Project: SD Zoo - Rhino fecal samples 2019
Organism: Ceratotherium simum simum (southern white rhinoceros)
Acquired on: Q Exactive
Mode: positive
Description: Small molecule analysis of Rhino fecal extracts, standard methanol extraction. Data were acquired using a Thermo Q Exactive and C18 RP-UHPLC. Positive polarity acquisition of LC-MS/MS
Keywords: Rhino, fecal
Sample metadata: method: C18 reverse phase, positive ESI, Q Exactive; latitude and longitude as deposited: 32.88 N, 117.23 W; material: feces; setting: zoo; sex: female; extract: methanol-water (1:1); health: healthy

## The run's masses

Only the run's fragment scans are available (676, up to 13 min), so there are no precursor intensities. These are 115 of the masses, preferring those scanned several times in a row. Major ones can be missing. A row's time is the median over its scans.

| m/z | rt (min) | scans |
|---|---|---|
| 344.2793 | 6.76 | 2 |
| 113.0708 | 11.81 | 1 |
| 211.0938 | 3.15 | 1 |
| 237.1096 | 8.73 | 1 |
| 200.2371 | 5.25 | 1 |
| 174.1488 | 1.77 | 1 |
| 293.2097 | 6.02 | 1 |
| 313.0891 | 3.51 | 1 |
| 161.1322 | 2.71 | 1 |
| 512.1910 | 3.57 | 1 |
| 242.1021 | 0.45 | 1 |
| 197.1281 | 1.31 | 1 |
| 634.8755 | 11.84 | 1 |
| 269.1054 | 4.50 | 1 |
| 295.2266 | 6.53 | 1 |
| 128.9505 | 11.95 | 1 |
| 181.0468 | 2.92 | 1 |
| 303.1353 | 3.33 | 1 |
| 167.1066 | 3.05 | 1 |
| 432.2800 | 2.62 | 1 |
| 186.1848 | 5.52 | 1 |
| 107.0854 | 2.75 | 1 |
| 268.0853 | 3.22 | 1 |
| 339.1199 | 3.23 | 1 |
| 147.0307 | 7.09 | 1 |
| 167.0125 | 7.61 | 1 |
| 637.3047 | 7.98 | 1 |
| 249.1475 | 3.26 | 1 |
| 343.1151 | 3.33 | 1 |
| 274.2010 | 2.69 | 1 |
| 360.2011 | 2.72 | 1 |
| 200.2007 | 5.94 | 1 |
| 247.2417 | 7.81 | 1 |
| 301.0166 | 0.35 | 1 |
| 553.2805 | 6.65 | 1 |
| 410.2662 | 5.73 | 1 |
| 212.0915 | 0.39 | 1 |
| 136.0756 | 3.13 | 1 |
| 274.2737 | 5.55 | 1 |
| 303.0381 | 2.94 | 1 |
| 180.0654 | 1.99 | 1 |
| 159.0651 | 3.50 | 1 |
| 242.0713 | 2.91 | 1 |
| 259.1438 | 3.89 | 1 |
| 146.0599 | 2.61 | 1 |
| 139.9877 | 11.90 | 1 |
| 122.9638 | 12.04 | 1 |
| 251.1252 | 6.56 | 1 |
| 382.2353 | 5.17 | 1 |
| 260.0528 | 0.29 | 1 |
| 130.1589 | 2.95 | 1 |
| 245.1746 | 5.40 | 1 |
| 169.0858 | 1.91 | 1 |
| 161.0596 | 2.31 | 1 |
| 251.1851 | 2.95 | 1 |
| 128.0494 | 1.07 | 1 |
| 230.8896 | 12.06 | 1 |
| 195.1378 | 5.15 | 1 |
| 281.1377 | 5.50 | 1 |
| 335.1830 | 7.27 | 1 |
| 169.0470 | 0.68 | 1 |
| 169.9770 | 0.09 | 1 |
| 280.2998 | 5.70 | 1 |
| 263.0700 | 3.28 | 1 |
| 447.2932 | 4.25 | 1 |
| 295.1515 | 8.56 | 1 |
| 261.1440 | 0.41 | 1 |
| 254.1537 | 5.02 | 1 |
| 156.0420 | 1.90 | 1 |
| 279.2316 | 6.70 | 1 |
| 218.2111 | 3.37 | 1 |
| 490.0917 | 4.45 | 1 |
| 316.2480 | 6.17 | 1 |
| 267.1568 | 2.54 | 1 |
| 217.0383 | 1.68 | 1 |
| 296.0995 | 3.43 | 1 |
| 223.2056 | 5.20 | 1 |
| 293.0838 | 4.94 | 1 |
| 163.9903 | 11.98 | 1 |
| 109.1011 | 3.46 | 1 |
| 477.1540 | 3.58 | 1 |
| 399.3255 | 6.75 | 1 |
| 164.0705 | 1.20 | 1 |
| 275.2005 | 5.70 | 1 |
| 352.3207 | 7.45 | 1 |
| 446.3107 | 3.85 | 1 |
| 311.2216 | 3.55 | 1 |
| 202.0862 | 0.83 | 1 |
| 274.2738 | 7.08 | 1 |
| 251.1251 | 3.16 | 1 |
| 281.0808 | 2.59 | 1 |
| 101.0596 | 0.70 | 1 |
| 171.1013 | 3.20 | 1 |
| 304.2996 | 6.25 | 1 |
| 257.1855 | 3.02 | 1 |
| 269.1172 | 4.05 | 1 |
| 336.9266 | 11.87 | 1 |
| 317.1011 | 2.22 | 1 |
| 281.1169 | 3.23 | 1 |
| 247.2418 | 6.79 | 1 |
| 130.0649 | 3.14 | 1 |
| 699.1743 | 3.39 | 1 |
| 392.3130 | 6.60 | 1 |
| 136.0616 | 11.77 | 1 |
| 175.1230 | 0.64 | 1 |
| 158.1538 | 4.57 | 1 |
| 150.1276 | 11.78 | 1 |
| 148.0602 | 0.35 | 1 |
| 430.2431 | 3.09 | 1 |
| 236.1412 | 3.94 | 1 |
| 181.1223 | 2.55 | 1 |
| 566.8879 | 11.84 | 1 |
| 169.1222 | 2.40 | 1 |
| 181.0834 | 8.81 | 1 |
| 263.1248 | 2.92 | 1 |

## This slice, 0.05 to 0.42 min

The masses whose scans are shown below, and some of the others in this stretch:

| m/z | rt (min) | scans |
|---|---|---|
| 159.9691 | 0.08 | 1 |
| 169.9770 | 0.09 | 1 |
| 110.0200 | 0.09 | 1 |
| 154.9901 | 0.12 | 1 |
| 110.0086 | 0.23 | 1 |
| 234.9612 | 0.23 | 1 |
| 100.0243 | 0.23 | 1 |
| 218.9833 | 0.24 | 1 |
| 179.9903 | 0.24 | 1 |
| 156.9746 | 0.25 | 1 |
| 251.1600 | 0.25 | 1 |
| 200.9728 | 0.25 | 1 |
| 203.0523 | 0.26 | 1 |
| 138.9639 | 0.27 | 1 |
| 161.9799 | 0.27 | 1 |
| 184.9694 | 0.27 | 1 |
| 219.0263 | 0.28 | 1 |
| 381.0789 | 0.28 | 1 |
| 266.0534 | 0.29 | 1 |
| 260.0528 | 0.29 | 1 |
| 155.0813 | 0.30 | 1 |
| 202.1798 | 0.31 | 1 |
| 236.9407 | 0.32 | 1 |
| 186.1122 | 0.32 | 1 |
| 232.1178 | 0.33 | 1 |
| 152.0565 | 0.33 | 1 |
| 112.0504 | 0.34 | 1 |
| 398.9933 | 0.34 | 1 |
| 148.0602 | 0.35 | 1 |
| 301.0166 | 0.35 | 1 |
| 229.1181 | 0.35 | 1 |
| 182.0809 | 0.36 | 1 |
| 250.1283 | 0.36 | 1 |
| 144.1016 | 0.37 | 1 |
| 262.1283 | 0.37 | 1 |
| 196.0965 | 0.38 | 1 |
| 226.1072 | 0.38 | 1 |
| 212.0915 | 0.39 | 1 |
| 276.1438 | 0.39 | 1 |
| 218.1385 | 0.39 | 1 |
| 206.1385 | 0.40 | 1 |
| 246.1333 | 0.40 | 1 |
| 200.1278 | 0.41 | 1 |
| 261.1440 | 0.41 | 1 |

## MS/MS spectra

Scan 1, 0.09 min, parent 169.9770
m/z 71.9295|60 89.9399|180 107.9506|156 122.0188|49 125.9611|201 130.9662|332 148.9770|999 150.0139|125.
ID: Reads as inorganic or metal-containing ion.

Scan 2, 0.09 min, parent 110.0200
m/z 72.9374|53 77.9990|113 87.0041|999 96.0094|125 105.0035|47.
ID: Reads as inorganic or metal-containing ion.

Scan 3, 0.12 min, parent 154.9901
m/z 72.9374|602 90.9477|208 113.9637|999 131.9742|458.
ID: Reads as inorganic or metal-containing ion.

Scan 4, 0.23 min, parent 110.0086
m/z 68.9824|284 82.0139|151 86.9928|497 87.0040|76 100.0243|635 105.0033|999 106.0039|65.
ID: Probably not a sample metabolite as such: magnesium adduct ion, MgC3H4NO2+.

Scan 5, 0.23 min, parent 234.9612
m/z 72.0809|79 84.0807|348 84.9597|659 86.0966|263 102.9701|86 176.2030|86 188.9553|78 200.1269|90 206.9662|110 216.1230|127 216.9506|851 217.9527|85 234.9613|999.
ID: Reads as inorganic or metal-containing ion. This scan alone may not settle the call.

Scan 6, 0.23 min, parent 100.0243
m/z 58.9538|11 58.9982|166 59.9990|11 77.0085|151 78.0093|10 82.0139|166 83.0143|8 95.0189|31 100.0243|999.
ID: Probably not a sample metabolite as such: magnesium adduct ion, MgC2H6NO2+.

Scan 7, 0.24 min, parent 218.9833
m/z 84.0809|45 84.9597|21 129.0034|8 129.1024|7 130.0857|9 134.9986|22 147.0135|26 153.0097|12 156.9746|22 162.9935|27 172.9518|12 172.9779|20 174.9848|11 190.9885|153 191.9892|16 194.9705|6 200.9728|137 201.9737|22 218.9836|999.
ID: Tentative composition C7H4N2NaO3S+. The call may need more than this one scan.
Annotated peaks:
- 134.9986 = C4H4N2NaS+ loss of C3O3
- 162.9935 = C5H4N2NaOS+ loss of C2O2
- 190.9885 = C6H4N2NaO2S+ loss of CO
- 218.9836 = precursor

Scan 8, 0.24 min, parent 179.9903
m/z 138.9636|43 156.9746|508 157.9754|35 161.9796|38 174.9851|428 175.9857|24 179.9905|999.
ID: Reads as inorganic or metal-containing ion.

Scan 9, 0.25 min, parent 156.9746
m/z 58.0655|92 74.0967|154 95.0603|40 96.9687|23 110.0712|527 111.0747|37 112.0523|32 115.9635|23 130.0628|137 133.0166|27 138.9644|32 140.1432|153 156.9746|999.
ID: No confident formula. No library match.

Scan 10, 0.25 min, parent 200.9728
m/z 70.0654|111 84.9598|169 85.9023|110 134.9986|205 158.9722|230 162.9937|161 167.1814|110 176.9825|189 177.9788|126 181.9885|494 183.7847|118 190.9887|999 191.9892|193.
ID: Probably not a sample metabolite as such: calcium adduct ion, CaC8H3NO3+. This scan alone may not settle the call.

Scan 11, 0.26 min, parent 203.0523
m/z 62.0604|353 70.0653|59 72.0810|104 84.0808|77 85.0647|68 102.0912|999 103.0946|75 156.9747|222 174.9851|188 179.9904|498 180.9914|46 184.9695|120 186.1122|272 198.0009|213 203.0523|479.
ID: Tentative composition C6H12NaO6+. Some main peaks are unassigned, so the spectrum may be mixed.

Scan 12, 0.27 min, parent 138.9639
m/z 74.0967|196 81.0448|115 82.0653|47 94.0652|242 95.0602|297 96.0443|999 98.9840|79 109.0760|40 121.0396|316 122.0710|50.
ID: No confident formula. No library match.

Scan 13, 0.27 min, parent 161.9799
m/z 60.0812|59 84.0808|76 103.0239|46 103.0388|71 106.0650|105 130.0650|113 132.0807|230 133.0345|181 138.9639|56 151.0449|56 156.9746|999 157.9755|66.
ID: No confident formula. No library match.

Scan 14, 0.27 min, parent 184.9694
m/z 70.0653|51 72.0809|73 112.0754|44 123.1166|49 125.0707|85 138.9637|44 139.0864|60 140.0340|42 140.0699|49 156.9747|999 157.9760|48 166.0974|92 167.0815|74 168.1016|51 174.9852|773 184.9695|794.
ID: Reads as inorganic or metal-containing ion. This scan alone may not settle the call.

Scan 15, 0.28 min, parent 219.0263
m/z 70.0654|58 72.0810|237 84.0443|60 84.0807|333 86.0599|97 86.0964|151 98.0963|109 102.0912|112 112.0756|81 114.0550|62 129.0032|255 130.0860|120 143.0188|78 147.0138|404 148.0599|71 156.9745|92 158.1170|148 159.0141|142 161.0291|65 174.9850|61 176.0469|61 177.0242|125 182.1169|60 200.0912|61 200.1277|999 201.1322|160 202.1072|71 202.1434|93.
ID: By mass alone: 114.0550 C5H8NO2+, 86.0599 C4H8NO+, 84.0443 C4H6NO+, 70.0654 C4H8N+. No confident formula. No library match.

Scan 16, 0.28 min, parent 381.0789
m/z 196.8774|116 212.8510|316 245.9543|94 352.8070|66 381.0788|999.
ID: Reads as inorganic or metal-containing ion.

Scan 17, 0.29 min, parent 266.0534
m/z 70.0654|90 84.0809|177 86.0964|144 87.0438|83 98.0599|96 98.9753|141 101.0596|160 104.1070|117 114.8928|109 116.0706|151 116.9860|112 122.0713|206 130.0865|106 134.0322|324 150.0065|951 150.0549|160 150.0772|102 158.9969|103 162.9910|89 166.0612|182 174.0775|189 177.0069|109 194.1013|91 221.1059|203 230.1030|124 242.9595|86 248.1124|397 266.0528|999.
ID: Tentatively Deoxycytidine, N=c1ccn(C2CC(O)C(CO)O2)c(O)n1 (C9H13N3O4, [M+K]+).
Annotated peaks:
- 70.0654 = C4H8N+
- 84.0809 = C5H10N+
- 86.0964 = C5H12N+
- 87.0438 = C4H7O2+
- 98.0599 = C5H8NO+
- 101.0596 = C5H9O2+
- 116.0706 = C5H10NO2+
- 122.0713 = C6H8N3+
- 130.0865 = C6H12NO2+
- 150.0065 = C4H5KN3O+
- 150.0549 = C8H8NO2+
- 162.9910 = C5H4KN2O2+
- 166.0612 = C7H8N3O2+ loss of C2H5KO2
- 177.0069 = C6H6KN2O2+ loss of C3H7NO2
- 266.0528 = precursor
Structure candidates for C9H13N3O4 [M+K]+, most likely first:
- Deoxycytidine, N=c1ccn(C2CC(O)C(CO)O2)c(O)n1, p=0.55
- other, p=0.45

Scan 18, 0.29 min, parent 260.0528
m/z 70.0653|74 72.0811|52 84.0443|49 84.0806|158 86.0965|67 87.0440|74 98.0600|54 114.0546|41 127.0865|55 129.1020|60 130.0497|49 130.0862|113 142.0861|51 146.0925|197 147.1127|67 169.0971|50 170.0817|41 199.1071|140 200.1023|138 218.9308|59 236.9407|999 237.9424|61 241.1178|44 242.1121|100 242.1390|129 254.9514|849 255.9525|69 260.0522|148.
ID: Tentative composition C6H15NO8P+. The call may need more than this one scan. Some main peaks are unassigned, so the spectrum may be mixed.

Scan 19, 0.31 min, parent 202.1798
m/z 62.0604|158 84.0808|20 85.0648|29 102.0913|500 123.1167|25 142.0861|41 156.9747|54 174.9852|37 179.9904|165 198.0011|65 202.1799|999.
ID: Likely 4-Hydroxy-1-(2-hydroxyethyl)-2,2,6,6-tetramethylpiperidine, CC1(C)CC(O)CC(C)(C)N1CCO or a close isomer (C11H23NO2, [M+H]+).
Annotated peaks:
- 62.0604 = C2H8NO+
- 84.0808 = C5H10N+
- 85.0648 = C5H9O+
- 102.0913 = C5H12NO+
- 123.1167 = C9H15+
- 202.1799 = precursor
Structure candidates for C11H23NO2 [M+H]+, most likely first:
- 4-Hydroxy-1-(2-hydroxyethyl)-2,2,6,6-tetramethylpiperidine, CC1(C)CC(O)CC(C)(C)N1CCO, p=0.44
- 1-(2-hydroxyethyl)-2,2,5,5-tetramethylpiperidin-4-ol, CC1(C)CN(CCO)C(C)(C)CC1O, p=0.07
- 2,2-diethyl-1-hydroxy-6,6-dimethylpiperidin-4-ol, CCC1(CC)CC(O)CC(C)(C)N1O, p=0.03
- 1-hydroxy-2,2,6-trimethyl-6-propylpiperidin-4-ol, CCCC1(C)CC(O)CC(C)(C)N1O, p=0.03
- other, p=0.43

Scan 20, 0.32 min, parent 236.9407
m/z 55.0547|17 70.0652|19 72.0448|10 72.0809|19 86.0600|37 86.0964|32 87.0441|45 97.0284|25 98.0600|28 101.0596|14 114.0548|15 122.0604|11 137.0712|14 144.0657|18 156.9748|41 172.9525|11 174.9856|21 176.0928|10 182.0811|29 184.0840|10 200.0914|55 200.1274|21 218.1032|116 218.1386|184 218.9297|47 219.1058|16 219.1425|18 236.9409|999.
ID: Reads as inorganic or metal-containing ion. This scan alone may not settle the call.

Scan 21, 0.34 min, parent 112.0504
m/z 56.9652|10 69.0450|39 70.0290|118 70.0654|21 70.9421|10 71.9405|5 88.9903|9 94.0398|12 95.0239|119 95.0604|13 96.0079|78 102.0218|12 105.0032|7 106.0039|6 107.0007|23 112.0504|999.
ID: [M+H]+ of C4H5N3O, probably Cytosine, N=c1ccnc(O)[nH]1. Class: Diazines.
Annotated peaks:
- 69.0450 = C3H5N2+ loss of HNCO
- 70.0290 = C3H4NO+ loss of CH2N2
- 94.0398 = C4H4N3+ loss of H2O
- 95.0239 = C4H3N2O+ loss of NH3
- 112.0504 = precursor
Structure candidates for C4H5N3O [M+H]+, most likely first:
- Cytosine, N=c1ccnc(O)[nH]1, p=0.72
- Isocytosine, Nc1nc(=O)cc[nH]1, p=0.04
- other, p=0.24

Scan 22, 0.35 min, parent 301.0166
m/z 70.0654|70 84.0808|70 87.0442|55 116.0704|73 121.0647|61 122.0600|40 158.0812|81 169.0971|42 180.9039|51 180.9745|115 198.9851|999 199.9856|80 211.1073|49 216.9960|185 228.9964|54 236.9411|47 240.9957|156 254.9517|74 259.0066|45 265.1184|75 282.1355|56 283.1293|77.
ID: Mass differences fit C2H4O2 to 240.9957. By mass alone: 87.0442 C4H7O2+, 84.0808 C5H10N+, 70.0654 C4H8N+. No confident formula. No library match.

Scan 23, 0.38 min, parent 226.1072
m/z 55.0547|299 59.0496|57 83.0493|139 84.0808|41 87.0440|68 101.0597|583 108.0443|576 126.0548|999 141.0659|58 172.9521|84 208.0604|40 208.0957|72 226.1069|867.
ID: Likely formula C11H15NO4 ([M+H]+, ion C11H16NO4+).
Annotated peaks:
- 55.0547 = C4H7+
- 59.0496 = C3H7O+
- 83.0493 = C5H7O+
- 84.0808 = C5H10N+
- 87.0440 = C4H7O2+
- 101.0597 = C5H9O2+
- 108.0443 = C6H6NO+
- 126.0548 = C6H8NO2+
- 226.1069 = precursor
Structure candidates for C11H15NO4 [M+H]+, most likely first:
- 5-(3-hydroxy-2-methyl-4-oxo-1-pyridinyl)pentanoic acid, Cc1c(O)c(=O)ccn1CCCCC(=O)O, p=0.24
- other, p=0.76

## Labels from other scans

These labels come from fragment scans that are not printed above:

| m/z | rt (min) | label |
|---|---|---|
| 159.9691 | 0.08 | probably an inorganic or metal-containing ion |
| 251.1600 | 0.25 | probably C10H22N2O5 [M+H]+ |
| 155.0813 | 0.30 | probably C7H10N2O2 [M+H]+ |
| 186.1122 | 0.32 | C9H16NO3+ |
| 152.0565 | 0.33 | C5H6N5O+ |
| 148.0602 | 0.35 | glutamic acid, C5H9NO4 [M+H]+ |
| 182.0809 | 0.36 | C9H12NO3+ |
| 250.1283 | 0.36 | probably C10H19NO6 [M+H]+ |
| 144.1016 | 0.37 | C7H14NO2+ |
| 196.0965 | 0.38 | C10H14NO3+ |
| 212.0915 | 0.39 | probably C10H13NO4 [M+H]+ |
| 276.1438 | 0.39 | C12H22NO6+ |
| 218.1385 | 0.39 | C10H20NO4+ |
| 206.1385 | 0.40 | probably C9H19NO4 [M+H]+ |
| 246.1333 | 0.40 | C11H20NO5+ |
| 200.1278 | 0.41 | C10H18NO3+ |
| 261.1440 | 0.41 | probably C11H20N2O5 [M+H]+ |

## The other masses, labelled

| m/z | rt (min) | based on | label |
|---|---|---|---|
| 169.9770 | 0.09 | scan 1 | probably an inorganic or metal-containing ion |
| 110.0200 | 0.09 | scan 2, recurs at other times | probably an inorganic or metal-containing ion (perhaps background, or a peak's tail) |
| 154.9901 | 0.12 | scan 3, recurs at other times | probably an inorganic or metal-containing ion (perhaps background, or a peak's tail) |
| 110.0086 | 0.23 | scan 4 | probably a magnesium adduct ion |
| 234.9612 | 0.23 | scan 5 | probably an inorganic or metal-containing ion |
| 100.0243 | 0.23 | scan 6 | probably a magnesium adduct ion |
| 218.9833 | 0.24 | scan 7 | tentatively C7H4N2NaO3S+ |
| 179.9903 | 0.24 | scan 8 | probably an inorganic or metal-containing ion |
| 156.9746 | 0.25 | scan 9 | no label |
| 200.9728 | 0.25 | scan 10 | probably a calcium adduct ion |
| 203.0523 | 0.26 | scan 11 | tentatively C6H12NaO6+ (the spectrum may be mixed) |
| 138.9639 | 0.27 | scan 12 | no label |
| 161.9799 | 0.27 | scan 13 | no label |
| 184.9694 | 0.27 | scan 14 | probably an inorganic or metal-containing ion |
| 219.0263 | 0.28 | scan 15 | no label |
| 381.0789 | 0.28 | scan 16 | probably an inorganic or metal-containing ion |
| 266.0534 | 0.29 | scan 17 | tentatively Deoxycytidine, C9H13N3O4 [M+K]+ |
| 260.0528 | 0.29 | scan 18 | tentatively C6H15NO8P+ (the spectrum may be mixed) |
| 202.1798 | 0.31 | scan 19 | likely 4-Hydroxy-1-(2-hydroxyethyl)-2,2,6,6-tetramethylpiperidine or an isomer, C11H23NO2 [M+H]+, usually a lab contaminant |
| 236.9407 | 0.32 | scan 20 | probably an inorganic or metal-containing ion |
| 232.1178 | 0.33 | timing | probably [M+H-H2O]+ of the molecule that gives 250.1283 (C10H19NO6) |
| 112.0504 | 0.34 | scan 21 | likely Cytosine, C4H5N3O [M+H]+ |
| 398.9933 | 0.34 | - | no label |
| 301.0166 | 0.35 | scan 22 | no label |
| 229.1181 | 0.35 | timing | probably [M+NH4]+ of the molecule that gives 212.0915 (C10H13NO4) |
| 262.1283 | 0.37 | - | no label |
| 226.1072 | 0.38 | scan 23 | probably C11H15NO4 [M+H]+ |

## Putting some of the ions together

- At 0.36 min, 2 masses probably come from one molecule, C10H19NO6: 250.1283 [M+H]+ and 232.1178 [M+H-H2O]+.
- At 0.39 min, 2 masses probably come from one molecule, C10H13NO4: 212.0915 [M+H]+ and 229.1181 [M+NH4]+.